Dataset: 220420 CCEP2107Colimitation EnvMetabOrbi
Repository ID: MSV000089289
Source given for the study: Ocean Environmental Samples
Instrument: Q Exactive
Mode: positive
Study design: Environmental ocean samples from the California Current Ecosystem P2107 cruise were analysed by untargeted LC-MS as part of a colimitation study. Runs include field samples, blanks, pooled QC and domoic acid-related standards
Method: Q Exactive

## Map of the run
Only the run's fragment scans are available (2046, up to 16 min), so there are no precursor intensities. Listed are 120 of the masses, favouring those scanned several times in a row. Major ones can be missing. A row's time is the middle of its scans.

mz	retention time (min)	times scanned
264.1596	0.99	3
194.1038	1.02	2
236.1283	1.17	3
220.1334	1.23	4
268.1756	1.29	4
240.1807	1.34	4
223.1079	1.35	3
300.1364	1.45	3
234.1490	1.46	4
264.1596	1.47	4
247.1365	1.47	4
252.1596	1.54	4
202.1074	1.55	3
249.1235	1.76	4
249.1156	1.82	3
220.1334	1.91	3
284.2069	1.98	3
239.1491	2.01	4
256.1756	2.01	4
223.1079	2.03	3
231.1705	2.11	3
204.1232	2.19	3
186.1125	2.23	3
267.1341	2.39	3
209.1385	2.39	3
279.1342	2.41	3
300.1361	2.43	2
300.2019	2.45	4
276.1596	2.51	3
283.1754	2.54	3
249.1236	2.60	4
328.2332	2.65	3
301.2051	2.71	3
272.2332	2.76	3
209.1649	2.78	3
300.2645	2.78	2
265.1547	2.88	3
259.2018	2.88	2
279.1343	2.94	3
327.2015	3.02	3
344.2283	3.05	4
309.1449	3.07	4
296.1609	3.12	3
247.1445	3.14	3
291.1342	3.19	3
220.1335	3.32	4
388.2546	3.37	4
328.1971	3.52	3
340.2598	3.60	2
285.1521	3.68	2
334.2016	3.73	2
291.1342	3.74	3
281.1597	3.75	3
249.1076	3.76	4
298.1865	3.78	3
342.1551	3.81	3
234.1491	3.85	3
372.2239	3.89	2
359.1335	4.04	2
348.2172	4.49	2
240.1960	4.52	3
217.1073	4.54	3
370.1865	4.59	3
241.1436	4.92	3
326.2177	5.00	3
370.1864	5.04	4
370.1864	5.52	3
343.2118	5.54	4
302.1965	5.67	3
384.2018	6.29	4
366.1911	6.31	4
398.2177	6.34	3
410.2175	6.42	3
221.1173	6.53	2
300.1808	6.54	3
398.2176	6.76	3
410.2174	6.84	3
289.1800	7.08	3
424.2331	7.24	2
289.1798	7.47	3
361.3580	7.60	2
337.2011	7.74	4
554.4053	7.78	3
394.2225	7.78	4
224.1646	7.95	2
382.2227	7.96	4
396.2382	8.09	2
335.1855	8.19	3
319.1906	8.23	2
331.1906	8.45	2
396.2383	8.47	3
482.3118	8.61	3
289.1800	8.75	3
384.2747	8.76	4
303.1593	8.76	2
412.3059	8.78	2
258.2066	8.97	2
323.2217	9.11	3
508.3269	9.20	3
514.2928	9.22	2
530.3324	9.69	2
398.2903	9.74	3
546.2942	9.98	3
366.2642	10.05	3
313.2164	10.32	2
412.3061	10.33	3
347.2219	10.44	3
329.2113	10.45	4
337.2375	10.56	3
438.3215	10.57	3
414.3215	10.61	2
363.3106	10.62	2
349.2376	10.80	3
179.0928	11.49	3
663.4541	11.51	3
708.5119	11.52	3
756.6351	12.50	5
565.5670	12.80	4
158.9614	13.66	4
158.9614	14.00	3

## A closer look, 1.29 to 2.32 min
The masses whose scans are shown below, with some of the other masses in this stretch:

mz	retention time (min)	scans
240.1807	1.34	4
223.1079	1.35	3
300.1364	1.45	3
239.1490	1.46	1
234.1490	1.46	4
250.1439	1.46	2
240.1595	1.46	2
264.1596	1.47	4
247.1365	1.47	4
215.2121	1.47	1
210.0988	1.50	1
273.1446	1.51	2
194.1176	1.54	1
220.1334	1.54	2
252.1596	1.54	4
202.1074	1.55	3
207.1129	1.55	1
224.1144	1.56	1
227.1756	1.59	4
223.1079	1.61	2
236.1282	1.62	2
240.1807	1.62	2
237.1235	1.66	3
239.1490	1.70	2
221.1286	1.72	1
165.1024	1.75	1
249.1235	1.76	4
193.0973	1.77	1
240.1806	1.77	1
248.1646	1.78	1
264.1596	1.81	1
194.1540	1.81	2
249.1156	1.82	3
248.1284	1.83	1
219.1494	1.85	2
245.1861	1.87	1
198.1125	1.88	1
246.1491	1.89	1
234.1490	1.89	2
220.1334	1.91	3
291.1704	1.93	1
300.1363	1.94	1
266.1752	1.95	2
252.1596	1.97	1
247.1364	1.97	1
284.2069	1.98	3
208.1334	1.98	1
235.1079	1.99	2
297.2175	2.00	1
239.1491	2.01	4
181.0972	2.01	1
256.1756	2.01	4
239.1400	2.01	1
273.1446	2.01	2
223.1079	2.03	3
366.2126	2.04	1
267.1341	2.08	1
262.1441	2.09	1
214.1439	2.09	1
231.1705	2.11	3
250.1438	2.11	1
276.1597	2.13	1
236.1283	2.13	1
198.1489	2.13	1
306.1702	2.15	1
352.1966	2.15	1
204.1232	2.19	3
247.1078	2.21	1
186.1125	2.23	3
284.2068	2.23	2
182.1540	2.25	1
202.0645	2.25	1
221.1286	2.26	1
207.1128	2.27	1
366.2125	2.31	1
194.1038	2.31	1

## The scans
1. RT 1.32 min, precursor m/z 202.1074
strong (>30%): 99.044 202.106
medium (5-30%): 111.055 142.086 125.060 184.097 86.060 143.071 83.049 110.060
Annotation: The ion is C9H16NO4+.
Peak formulas, by exact mass: m/z 202.106 precursor; m/z 184.097 C9H14NO3+ loss of H2O; m/z 143.071 C7H11O3+ loss of C2H5NO; m/z 142.086 C7H12NO2+ loss of C2H4O2; m/z 125.060 C7H9O2+ loss of C2H7NO2; m/z 110.060 C6H8NO+ loss of C3H8O3; m/z 99.044 C5H7O2+; m/z 86.060 C4H8NO+; m/z 83.049 C5H7O+

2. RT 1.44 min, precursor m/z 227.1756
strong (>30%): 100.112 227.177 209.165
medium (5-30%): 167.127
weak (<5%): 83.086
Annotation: The ion is C12H23N2O2+.
Peak formulas, by exact mass: m/z 227.177 precursor; m/z 209.165 C12H21N2O+ loss of H2O; m/z 100.112 C6H14N+; m/z 83.086 C6H11+

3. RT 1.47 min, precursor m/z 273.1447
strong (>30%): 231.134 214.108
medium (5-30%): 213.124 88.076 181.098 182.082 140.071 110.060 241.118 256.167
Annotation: The ion is C12H21N2O5+.
Peak formulas, by exact mass: m/z 241.118 C11H17N2O4+ loss of CH4O; m/z 231.134 C10H19N2O4+ loss of C2H2O; m/z 214.108 C10H16NO4+ loss of C2H5NO; m/z 213.124 C10H17N2O3+ loss of C2H4O2; m/z 182.082 C9H12NO3+ loss of C3H9NO2; m/z 181.098 C9H13N2O2+ loss of C3H8O3; m/z 140.071 C7H10NO2+; m/z 110.060 C6H8NO+; m/z 88.076 C4H10NO+

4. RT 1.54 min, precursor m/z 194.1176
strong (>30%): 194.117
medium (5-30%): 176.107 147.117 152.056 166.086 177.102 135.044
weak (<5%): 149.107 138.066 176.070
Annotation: The ion is C11H16NO2+.
Peak formulas, by exact mass: m/z 194.117 precursor; m/z 176.107 C11H14NO+ loss of H2O; m/z 166.086 C9H12NO2+ loss of C2H4; m/z 135.044 C8H7O2+ loss of C3H9N

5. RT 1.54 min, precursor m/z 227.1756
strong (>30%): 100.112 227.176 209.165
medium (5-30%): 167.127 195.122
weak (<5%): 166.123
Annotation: The ion is C12H23N2O2+.
Peak formulas, by exact mass: m/z 227.176 precursor; m/z 209.165 C12H21N2O+ loss of H2O; m/z 166.123 C10H16NO+ loss of C2H7NO; m/z 100.112 C6H14N+

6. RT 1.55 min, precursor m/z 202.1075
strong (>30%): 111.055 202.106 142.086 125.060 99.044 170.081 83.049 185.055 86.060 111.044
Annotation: The ion is C9H16NO4+.
Peak formulas, by exact mass: m/z 202.106 precursor; m/z 170.081 C8H12NO3+ loss of CH4O; m/z 142.086 C7H12NO2+ loss of C2H4O2; m/z 125.060 C7H9O2+ loss of C2H7NO2; m/z 111.044 C6H7O2+ loss of C3H9NO2; m/z 99.044 C5H7O2+; m/z 86.060 C4H8NO+; m/z 83.049 C5H7O+

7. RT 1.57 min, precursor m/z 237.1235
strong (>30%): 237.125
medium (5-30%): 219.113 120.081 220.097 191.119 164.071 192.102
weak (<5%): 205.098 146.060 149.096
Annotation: C12H17N2O3+; most likely C12H16N2O3 as [M+H]+. No structure assigned.
Peak formulas, by exact mass: m/z 237.125 precursor; m/z 220.097 C12H14NO3+ loss of NH3; m/z 219.113 C12H15N2O2+ loss of H2O; m/z 205.098 C11H13N2O2+ loss of CH4O; m/z 192.102 C11H14NO2+ loss of CH3NO; m/z 191.119 C11H15N2O+ loss of CH2O2; m/z 164.071 C9H10NO2+ loss of C3H7NO; m/z 149.096 C10H13O+ loss of C2H4N2O2; m/z 146.060 C9H8NO+ loss of C3H9NO2; m/z 120.081 C8H10N+

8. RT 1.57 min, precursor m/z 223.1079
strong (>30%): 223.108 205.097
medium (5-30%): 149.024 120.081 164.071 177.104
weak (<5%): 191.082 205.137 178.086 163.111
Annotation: The ion is C11H15N2O3+.
Peak formulas, by exact mass: m/z 223.108 precursor; m/z 205.097 C11H13N2O2+ loss of H2O; m/z 191.082 C10H11N2O2+ loss of CH4O; m/z 178.086 C10H12NO2+ loss of CH3NO; m/z 164.071 C9H10NO2+ loss of C2H5NO; m/z 149.024 C8H5O3+ loss of C3H10N2; m/z 120.081 C8H10N+

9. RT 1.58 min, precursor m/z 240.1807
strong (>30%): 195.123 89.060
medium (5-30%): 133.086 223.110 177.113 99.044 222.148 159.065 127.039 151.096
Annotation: C10H26NO5+; most likely C10H22O5 as [M+NH4]+. No structure assigned. Class: Organooxygen compounds.
Peak formulas, by exact mass: m/z 195.123 C8H19O5+ loss of C2H7N; m/z 177.113 C8H17O4+; m/z 151.096 C6H15O4+ loss of C4H11NO; m/z 99.044 C5H7O2+; m/z 89.060 C4H9O2+
Chance of each structure for C10H22O5 [M+NH4]+: 3,6,9,12-Tetraoxatetradecan-1-ol, CCOCCOCCOCCOCCO (0.43); none of these (0.57)

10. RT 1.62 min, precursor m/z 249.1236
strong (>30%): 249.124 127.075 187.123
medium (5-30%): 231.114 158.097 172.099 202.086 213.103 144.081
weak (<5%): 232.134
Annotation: C13H17N2O3+; most likely C13H16N2O3 as [M+H]+. No structure assigned.
Peak formulas, by exact mass: m/z 249.124 precursor; m/z 231.114 C13H15N2O2+ loss of H2O; m/z 213.103 C13H13N2O+ loss of 2 H2O; m/z 202.086 C12H12NO2+ loss of CH5NO; m/z 187.123 C12H15N2+ loss of CH2O3; m/z 158.097 C11H12N+ loss of C2H5NO3; m/z 144.081 C10H10N+; m/z 127.075 C7H11O2+

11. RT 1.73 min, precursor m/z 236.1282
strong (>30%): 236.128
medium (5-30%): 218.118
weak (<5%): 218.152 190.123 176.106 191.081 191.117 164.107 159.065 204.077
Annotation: C13H18NO3+; most likely C13H17NO3 as [M+H]+. No structure assigned.
Peak formulas, by exact mass: m/z 236.128 precursor; m/z 218.118 C13H16NO2+ loss of H2O; m/z 190.123 C12H16NO+ loss of CH2O2; m/z 176.106 C11H14NO+ loss of C2H4O2; m/z 164.107 C10H14NO+ loss of C3H4O2

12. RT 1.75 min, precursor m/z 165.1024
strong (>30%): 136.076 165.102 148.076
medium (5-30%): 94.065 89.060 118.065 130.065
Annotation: [M+H]+ of C9H12N2O, probably Kynuramine, NCCC(=O)c1ccccc1N.
Peak formulas, by exact mass: m/z 165.102 precursor; m/z 148.076 C9H10NO+ loss of NH3; m/z 136.076 C8H10NO+ loss of CH3N; m/z 130.065 C9H8N+ loss of H2O + NH3; m/z 118.065 C8H8N+ loss of CH5NO; m/z 94.065 C6H8N+ (piece *c1ccccc1N)
Chance of each structure for C9H12N2O [M+H]+: Kynuramine, NCCC(=O)c1ccccc1N (0.79); none of these (0.21)

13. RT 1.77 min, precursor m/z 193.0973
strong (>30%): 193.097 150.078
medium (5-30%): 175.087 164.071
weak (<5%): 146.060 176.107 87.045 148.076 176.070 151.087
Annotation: Tentative composition C10H13N2O2+.

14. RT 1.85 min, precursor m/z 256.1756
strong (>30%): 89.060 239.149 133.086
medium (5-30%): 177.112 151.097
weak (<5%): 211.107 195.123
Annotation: [M+NH4]+ of C10H22O6: pentaethylene glycol, OCCOCCOCCOCCOCCO. Class: Organooxygen compounds.
Peak formulas, by exact mass: m/z 239.149 C10H23O6+ loss of NH3; m/z 195.123 C8H19O5+ (piece *OCCOCCOCCOCCO); m/z 177.112 C8H17O4+ (piece *CCOCCOCCOCCO); m/z 151.097 C6H15O4+ (piece *OCCOCCOCCO); m/z 89.060 C4H9O2+ (piece *CCOCCO)
Chance of each structure for C10H22O6 [M+NH4]+: pentaethylene glycol, OCCOCCOCCOCCOCCO (0.91); none of these (0.09)

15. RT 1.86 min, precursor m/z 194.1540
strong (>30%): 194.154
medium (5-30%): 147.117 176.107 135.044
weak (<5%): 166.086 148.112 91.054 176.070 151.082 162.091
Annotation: C12H20NO+; most likely C12H19NO as [M+H]+. No structure assigned.

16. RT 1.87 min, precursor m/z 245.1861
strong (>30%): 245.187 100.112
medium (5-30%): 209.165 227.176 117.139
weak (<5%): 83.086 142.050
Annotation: C12H25N2O3+; most likely C12H24N2O3 as [M+H]+. No structure assigned.
Peak formulas, by exact mass: m/z 245.187 precursor; m/z 227.176 C12H23N2O2+ loss of H2O; m/z 209.165 C12H21N2O+ loss of 2 H2O; m/z 117.139 C6H17N2+; m/z 100.112 C6H14N+; m/z 83.086 C6H11+
Chance of each structure for C12H24N2O3 [M+H]+: 6-(6-aminohexylamino)-6-oxohexanoic acid, NCCCCCCNC(=O)CCCCC(=O)O (in silico) (0.22); none of these (0.78)

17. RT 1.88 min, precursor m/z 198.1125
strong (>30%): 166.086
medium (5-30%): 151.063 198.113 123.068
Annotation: The ion is C10H16NO3+.
Peak formulas, by exact mass: m/z 198.113 precursor; m/z 166.086 C9H12NO2+ loss of CH4O; m/z 151.063 C8H9NO2+•

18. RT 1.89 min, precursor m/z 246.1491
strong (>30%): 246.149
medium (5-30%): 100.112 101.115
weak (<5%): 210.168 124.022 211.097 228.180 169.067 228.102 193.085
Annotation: C15H20NO2+; most likely C15H19NO2 as [M+H]+. No structure assigned.

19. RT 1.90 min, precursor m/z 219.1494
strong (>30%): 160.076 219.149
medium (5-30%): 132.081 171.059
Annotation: C13H19N2O+; most likely C13H18N2O as [M+H]+. No structure assigned. Class: Indoles and derivatives.
Peak formulas, by exact mass: m/z 219.149 precursor; m/z 160.076 C10H10NO+ loss of C3H9N; m/z 132.081 C9H10N+ loss of C4H9NO
Chance of each structure: Cinobufotenine, C[N+](C)(C)CCc1c[nH]c2ccc(O)cc12 as [M]+ (0.18); N-despropyl ropinirole, CCCNCCc1cccc2c1CC(=O)N2 as [M+H]+ (0.03); none of these (0.79)

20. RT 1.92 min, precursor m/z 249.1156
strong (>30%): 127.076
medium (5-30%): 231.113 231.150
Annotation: Low-mass fragments fit 127.076 C7H11O2+. Formula candidates: C11H21O4S+, score 0.33.

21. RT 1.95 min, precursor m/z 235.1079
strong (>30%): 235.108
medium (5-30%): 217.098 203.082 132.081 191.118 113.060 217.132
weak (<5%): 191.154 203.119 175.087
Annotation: The ion is C12H15N2O3+.
Peak formulas, by exact mass: m/z 235.108 precursor; m/z 217.098 C12H13N2O2+ loss of H2O; m/z 203.082 C11H11N2O2+ loss of CH4O; m/z 191.118 C11H15N2O+ loss of CO2; m/z 175.087 C10H11N2O+ loss of C2H4O2; m/z 132.081 C9H10N+; m/z 113.060 C6H9O2+

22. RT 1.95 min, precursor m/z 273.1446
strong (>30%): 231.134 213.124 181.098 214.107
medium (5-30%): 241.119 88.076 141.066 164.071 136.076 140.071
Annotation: The ion is C12H21N2O5+.
Peak formulas, by exact mass: m/z 241.119 C11H17N2O4+ loss of CH4O; m/z 231.134 C10H19N2O4+ loss of C2H2O; m/z 214.107 C10H16NO4+ loss of C2H5NO; m/z 213.124 C10H17N2O3+ loss of C2H4O2; m/z 181.098 C9H13N2O2+ loss of C3H8O3; m/z 164.071 C9H10NO2+; m/z 141.066 C6H9N2O2+; m/z 140.071 C7H10NO2+; m/z 136.076 C8H10NO+; m/z 88.076 C4H10NO+

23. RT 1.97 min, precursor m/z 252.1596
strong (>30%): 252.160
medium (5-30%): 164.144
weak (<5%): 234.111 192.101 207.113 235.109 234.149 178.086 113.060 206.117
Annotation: The ion is C14H22NO3+.
Peak formulas, by exact mass: m/z 252.160 precursor; m/z 234.149 C14H20NO2+ loss of H2O; m/z 206.117 C12H16NO2+ loss of C2H6O; m/z 192.101 C11H14NO2+ loss of C3H8O; m/z 178.086 C10H12NO2+ loss of C4H10O; m/z 164.144 C11H18N+ loss of C3H4O3; m/z 113.060 C6H9O2+

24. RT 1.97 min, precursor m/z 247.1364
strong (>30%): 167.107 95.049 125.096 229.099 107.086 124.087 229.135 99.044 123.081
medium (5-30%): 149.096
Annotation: Low-mass fragments fit 125.096 C8H13O+, 99.044 C5H7O2+. Formula candidates: C12H23O3S+, score 0.45.

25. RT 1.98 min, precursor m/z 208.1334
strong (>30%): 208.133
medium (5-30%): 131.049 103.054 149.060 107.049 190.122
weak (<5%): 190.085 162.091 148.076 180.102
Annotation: The ion is C12H18NO2+.
Peak formulas, by exact mass: m/z 208.133 precursor; m/z 190.122 C12H16NO+ loss of H2O; m/z 180.102 C10H14NO2+ loss of C2H4; m/z 162.091 C10H12NO+ loss of C2H6O; m/z 149.060 C9H9O2+ loss of C3H9N; m/z 148.076 C9H10NO+ loss of C3H8O; m/z 131.049 C9H7O+; m/z 107.049 C7H7O+; m/z 103.054 C8H7+

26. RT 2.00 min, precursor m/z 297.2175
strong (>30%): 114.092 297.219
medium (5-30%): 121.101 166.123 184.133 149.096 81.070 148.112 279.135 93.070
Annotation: C16H29N2O3+ fits the precursor's mass; [M+H]+ of C16H28N2O3. Structure not assigned.
Peak formulas, by exact mass: m/z 297.219 precursor; m/z 184.133 C10H18NO2+; m/z 166.123 C10H16NO+; m/z 149.096 C10H13O+; m/z 148.112 C10H14N+; m/z 114.092 C6H12NO+; m/z 93.070 C7H9+; m/z 81.070 C6H9+

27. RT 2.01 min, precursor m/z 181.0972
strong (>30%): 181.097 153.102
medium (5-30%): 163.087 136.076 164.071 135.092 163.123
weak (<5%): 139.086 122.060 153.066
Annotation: The ion is C9H13N2O2+.
Peak formulas, by exact mass: m/z 181.097 precursor; m/z 164.071 C9H10NO2+ loss of NH3; m/z 163.087 C9H11N2O+ loss of H2O; m/z 153.102 C8H13N2O+ loss of CO; m/z 153.066 C7H9N2O2+ loss of C2H4; m/z 139.086 C7H11N2O+ loss of C2H2O; m/z 136.076 C8H10NO+ loss of CH3NO; m/z 135.092 C8H11N2+ loss of CH2O2; m/z 122.060 C7H8NO+ loss of C2H5NO

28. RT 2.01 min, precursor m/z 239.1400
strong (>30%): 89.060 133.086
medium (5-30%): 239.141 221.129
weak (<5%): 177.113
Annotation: C12H19N2O3+; most likely C12H18N2O3 as [M+H]+. No structure assigned.
Peak formulas, by exact mass: m/z 239.141 precursor; m/z 221.129 C12H17N2O2+ loss of H2O
Chance of each structure for C12H18N2O3 [M+H]+: Secobarbital, C=CCC1(C(C)CCC)C(O)=NC(=O)N=C1O (0.15); none of these (0.85)

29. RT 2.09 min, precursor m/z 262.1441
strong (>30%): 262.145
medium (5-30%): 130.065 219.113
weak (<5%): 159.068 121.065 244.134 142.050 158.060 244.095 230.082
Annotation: The ion is C15H20NO3+.
Peak formulas, by exact mass: m/z 262.145 precursor; m/z 244.134 C15H18NO2+ loss of H2O; m/z 159.068 C10H9NO+•; m/z 158.060 C10H8NO+; m/z 142.050 C6H8NO3+; m/z 130.065 C9H8N+; m/z 121.065 C8H9O+

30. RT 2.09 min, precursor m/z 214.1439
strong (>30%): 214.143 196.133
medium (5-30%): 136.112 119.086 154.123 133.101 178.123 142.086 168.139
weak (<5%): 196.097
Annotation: The ion is C11H20NO3+.
Peak formulas, by exact mass: m/z 214.143 precursor; m/z 196.133 C11H18NO2+ loss of H2O; m/z 178.123 C11H16NO+ loss of 2 H2O; m/z 168.139 C10H18NO+ loss of CH2O2; m/z 154.123 C9H16NO+ loss of C2H4O2; m/z 142.086 C7H12NO2+ loss of C4H8O; m/z 136.112 C9H14N+ loss of C2H6O3; m/z 119.086 C9H11+

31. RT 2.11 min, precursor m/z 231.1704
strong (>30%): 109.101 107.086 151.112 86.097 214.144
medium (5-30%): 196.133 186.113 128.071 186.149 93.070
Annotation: The ion is C11H23N2O3+.
Peak formulas, by exact mass: m/z 214.144 C11H20NO3+ loss of NH3; m/z 196.133 C11H18NO2+ loss of H2O + NH3; m/z 186.149 C10H20NO2+ loss of CH3NO; m/z 186.113 C9H16NO3+ loss of C2H7N; m/z 151.112 C10H15O+; m/z 128.071 C6H10NO2+; m/z 109.101 C8H13+; m/z 107.086 C8H11+; m/z 93.070 C7H9+; m/z 86.097 C5H12N+

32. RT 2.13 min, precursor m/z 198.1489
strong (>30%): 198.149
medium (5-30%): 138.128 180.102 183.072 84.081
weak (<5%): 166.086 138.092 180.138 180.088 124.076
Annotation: The ion is C11H20NO2+.
Peak formulas, by exact mass: m/z 198.149 precursor; m/z 180.138 C11H18NO+ loss of H2O; m/z 138.128 C9H16N+ loss of C2H4O2; m/z 138.092 C8H12NO+ loss of C3H8O; m/z 124.076 C7H10NO+ loss of C4H10O; m/z 84.081 C5H10N+

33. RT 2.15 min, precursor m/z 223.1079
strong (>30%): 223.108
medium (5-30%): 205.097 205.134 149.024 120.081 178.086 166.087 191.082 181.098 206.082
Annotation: The ion is C11H15N2O3+.
Peak formulas, by exact mass: m/z 223.108 precursor; m/z 206.082 C11H12NO3+ loss of NH3; m/z 205.097 C11H13N2O2+ loss of H2O; m/z 191.082 C10H11N2O2+ loss of CH4O; m/z 181.098 C9H13N2O2+ loss of C2H2O; m/z 178.086 C10H12NO2+ loss of CH3NO; m/z 166.087 C9H12NO2+ loss of C2H3NO; m/z 149.024 C8H5O3+ loss of C3H10N2; m/z 120.081 C8H10N+

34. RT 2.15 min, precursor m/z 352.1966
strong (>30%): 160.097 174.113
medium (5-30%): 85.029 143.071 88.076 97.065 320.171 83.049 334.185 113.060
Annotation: The ion is C15H30NO8+. Class: Organooxygen compounds.
Peak formulas, by exact mass: m/z 320.171 C14H26NO7+ loss of CH4O; m/z 174.113 C8H16NO3+; m/z 160.097 C7H14NO3+; m/z 143.071 C7H11O3+; m/z 113.060 C6H9O2+; m/z 97.065 C6H9O+; m/z 88.076 C4H10NO+; m/z 85.029 C4H5O2+; m/z 83.049 C5H7O+

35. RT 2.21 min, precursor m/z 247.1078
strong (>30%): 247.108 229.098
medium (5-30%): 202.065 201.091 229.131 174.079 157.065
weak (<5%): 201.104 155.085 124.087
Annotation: C13H15N2O3+; most likely C13H14N2O3 as [M+H]+. No structure assigned.
Peak formulas, by exact mass: m/z 247.108 precursor; m/z 229.098 C13H13N2O2+ loss of H2O; m/z 174.079 C10H10N2O+•; m/z 157.065 C11H9O+ loss of C2H6N2O2; m/z 155.085 C12H11+ loss of CH4N2O3

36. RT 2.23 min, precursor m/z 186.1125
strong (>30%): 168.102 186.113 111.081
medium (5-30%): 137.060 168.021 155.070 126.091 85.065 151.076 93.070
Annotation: The ion is C9H16NO3+.
Peak formulas, by exact mass: m/z 186.113 precursor; m/z 168.102 C9H14NO2+ loss of H2O; m/z 155.070 C8H11O3+ loss of CH5N; m/z 151.076 C9H11O2+ loss of H2O + NH3; m/z 137.060 C8H9O2+; m/z 126.091 C7H12NO+ loss of C2H4O2; m/z 111.081 C7H11O+ loss of C2H5NO2; m/z 93.070 C7H9+ loss of C2H7NO3; m/z 85.065 C5H9O+

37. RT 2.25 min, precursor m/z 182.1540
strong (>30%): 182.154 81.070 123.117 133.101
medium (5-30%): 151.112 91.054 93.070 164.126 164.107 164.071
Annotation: The ion is C11H20NO+.
Peak formulas, by exact mass: m/z 182.154 precursor; m/z 151.112 C10H15O+ loss of CH5N; m/z 123.117 C9H15+ loss of C2H5NO; m/z 93.070 C7H9+ loss of C4H11NO; m/z 91.054 C7H7+; m/z 81.070 C6H9+

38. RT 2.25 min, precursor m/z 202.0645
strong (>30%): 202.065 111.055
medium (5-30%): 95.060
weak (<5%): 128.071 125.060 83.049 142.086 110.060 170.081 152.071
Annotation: C7H12N3O2S+; most likely C7H11N3O2S as [M+H]+. No structure assigned.
Peak formulas, by exact mass: m/z 202.065 precursor; m/z 142.086 C7H12NO2+ loss of N2S; m/z 128.071 C6H10NO2+ loss of CH2N2S; m/z 111.055 C5H7N2O+ loss of C2H5NOS; m/z 110.060 C6H8NO+ loss of CH4N2OS; m/z 95.060 C5H7N2+; m/z 83.049 C5H7O+

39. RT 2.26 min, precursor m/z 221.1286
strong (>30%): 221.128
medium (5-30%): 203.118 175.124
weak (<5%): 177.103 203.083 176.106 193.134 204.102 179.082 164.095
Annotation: The ion is C12H17N2O2+.
Peak formulas, by exact mass: m/z 221.128 precursor; m/z 204.102 C12H14NO2+ loss of NH3; m/z 203.118 C12H15N2O+ loss of H2O; m/z 193.134 C11H17N2O+ loss of CO; m/z 179.082 C9H11N2O2+ loss of C3H6; m/z 177.103 C10H13N2O+ loss of C2H4O; m/z 176.106 C11H14NO+ loss of CH3NO; m/z 175.124 C11H15N2+ loss of CH2O2

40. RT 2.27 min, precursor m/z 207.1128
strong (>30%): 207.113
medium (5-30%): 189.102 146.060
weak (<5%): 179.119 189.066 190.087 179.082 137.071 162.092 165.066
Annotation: The ion is C11H15N2O2+.
Peak formulas, by exact mass: m/z 207.113 precursor; m/z 190.087 C11H12NO2+ loss of NH3; m/z 189.102 C11H13N2O+ loss of H2O; m/z 179.119 C10H15N2O+ loss of CO; m/z 179.082 C9H11N2O2+ loss of C2H4; m/z 165.066 C8H9N2O2+ loss of C3H6; m/z 162.092 C10H12NO+ loss of CH3NO; m/z 146.060 C9H8NO+ loss of C2H7NO; m/z 137.071 C7H9N2O+ loss of C4H6O

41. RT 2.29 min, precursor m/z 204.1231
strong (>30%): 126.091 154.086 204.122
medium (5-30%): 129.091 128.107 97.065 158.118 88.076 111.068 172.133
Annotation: The ion is C9H18NO4+.
Peak formulas, by exact mass: m/z 204.122 precursor; m/z 158.118 C8H16NO2+ loss of CH2O2; m/z 154.086 C8H12NO2+; m/z 129.091 C7H13O2+ loss of C2H5NO2; m/z 97.065 C6H9O+

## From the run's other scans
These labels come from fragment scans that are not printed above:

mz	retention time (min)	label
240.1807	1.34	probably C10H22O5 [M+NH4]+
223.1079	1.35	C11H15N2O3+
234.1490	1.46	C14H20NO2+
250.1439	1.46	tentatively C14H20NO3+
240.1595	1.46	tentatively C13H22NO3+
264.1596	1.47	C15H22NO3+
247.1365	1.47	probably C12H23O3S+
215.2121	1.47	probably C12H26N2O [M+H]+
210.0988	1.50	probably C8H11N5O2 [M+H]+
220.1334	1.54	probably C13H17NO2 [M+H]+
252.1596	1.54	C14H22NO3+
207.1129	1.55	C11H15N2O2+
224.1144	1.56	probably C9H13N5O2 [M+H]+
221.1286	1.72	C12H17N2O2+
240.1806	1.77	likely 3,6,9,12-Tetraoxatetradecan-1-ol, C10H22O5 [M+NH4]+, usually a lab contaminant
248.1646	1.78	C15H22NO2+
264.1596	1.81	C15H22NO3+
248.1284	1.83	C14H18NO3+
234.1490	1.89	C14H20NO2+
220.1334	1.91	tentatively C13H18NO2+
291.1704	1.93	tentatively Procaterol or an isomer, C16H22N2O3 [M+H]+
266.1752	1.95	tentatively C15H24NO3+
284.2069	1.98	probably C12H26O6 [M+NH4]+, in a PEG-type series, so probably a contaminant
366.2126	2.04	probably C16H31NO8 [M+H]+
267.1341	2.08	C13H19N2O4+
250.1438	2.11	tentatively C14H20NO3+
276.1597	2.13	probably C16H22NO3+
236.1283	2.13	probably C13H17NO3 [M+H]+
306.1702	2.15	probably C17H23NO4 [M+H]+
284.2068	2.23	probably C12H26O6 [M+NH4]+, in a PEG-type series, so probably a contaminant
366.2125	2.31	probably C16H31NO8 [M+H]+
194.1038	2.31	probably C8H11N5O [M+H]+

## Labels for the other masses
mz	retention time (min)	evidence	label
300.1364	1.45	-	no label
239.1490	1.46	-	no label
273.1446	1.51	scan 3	C12H21N2O5+
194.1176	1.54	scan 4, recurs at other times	C11H16NO2+ (perhaps background, or a peak's tail)
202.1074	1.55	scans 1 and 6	C9H16NO4+
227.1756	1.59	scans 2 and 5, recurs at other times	C12H23N2O2+ (perhaps background, or a peak's tail)
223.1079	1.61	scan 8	C11H15N2O3+
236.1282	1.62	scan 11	probably C13H17NO3 [M+H]+
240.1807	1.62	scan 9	probably C10H22O5 [M+NH4]+, in a PEG-type series, so probably a contaminant
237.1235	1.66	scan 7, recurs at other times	probably C12H16N2O3 [M+H]+ (perhaps background, or a peak's tail)
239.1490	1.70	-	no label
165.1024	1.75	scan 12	likely Kynuramine, C9H12N2O [M+H]+
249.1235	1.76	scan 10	probably C13H16N2O3 [M+H]+
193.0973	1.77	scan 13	tentatively C10H13N2O2+
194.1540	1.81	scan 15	probably C12H19NO [M+H]+
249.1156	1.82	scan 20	no label
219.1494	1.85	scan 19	probably C13H18N2O [M+H]+
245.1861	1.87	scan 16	probably C12H24N2O3 [M+H]+
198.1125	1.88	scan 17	C10H16NO3+
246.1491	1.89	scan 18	probably C15H19NO2 [M+H]+
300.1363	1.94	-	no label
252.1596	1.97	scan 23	C14H22NO3+
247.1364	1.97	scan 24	no label
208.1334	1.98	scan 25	C12H18NO2+
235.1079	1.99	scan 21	C12H15N2O3+
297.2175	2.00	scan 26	probably C16H28N2O3 [M+H]+
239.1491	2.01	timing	probably [M+H]+ of the molecule that gives 256.1756 (pentaethylene glycol), usually a lab contaminant
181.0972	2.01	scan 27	C9H13N2O2+
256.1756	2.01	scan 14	pentaethylene glycol, C10H22O6 [M+NH4]+, usually a lab contaminant
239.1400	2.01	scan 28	probably C12H18N2O3 [M+H]+
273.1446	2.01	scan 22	C12H21N2O5+
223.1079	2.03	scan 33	C11H15N2O3+
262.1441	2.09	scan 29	C15H20NO3+
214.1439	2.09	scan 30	C11H20NO3+
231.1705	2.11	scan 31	C11H23N2O3+
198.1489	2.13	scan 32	C11H20NO2+
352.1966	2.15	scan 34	C15H30NO8+
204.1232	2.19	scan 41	C9H18NO4+
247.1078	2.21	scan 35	probably C13H14N2O3 [M+H]+
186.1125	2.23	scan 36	C9H16NO3+
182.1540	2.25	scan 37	C11H20NO+
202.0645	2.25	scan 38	probably C7H11N3O2S [M+H]+
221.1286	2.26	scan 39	C12H17N2O2+
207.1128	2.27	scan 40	C11H15N2O2+

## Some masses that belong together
- At 2.01 min, 2 masses probably come from one molecule, pentaethylene glycol (C10H22O6), usually a lab contaminant: 256.1756 [M+NH4]+ and 239.1491 [M+H]+.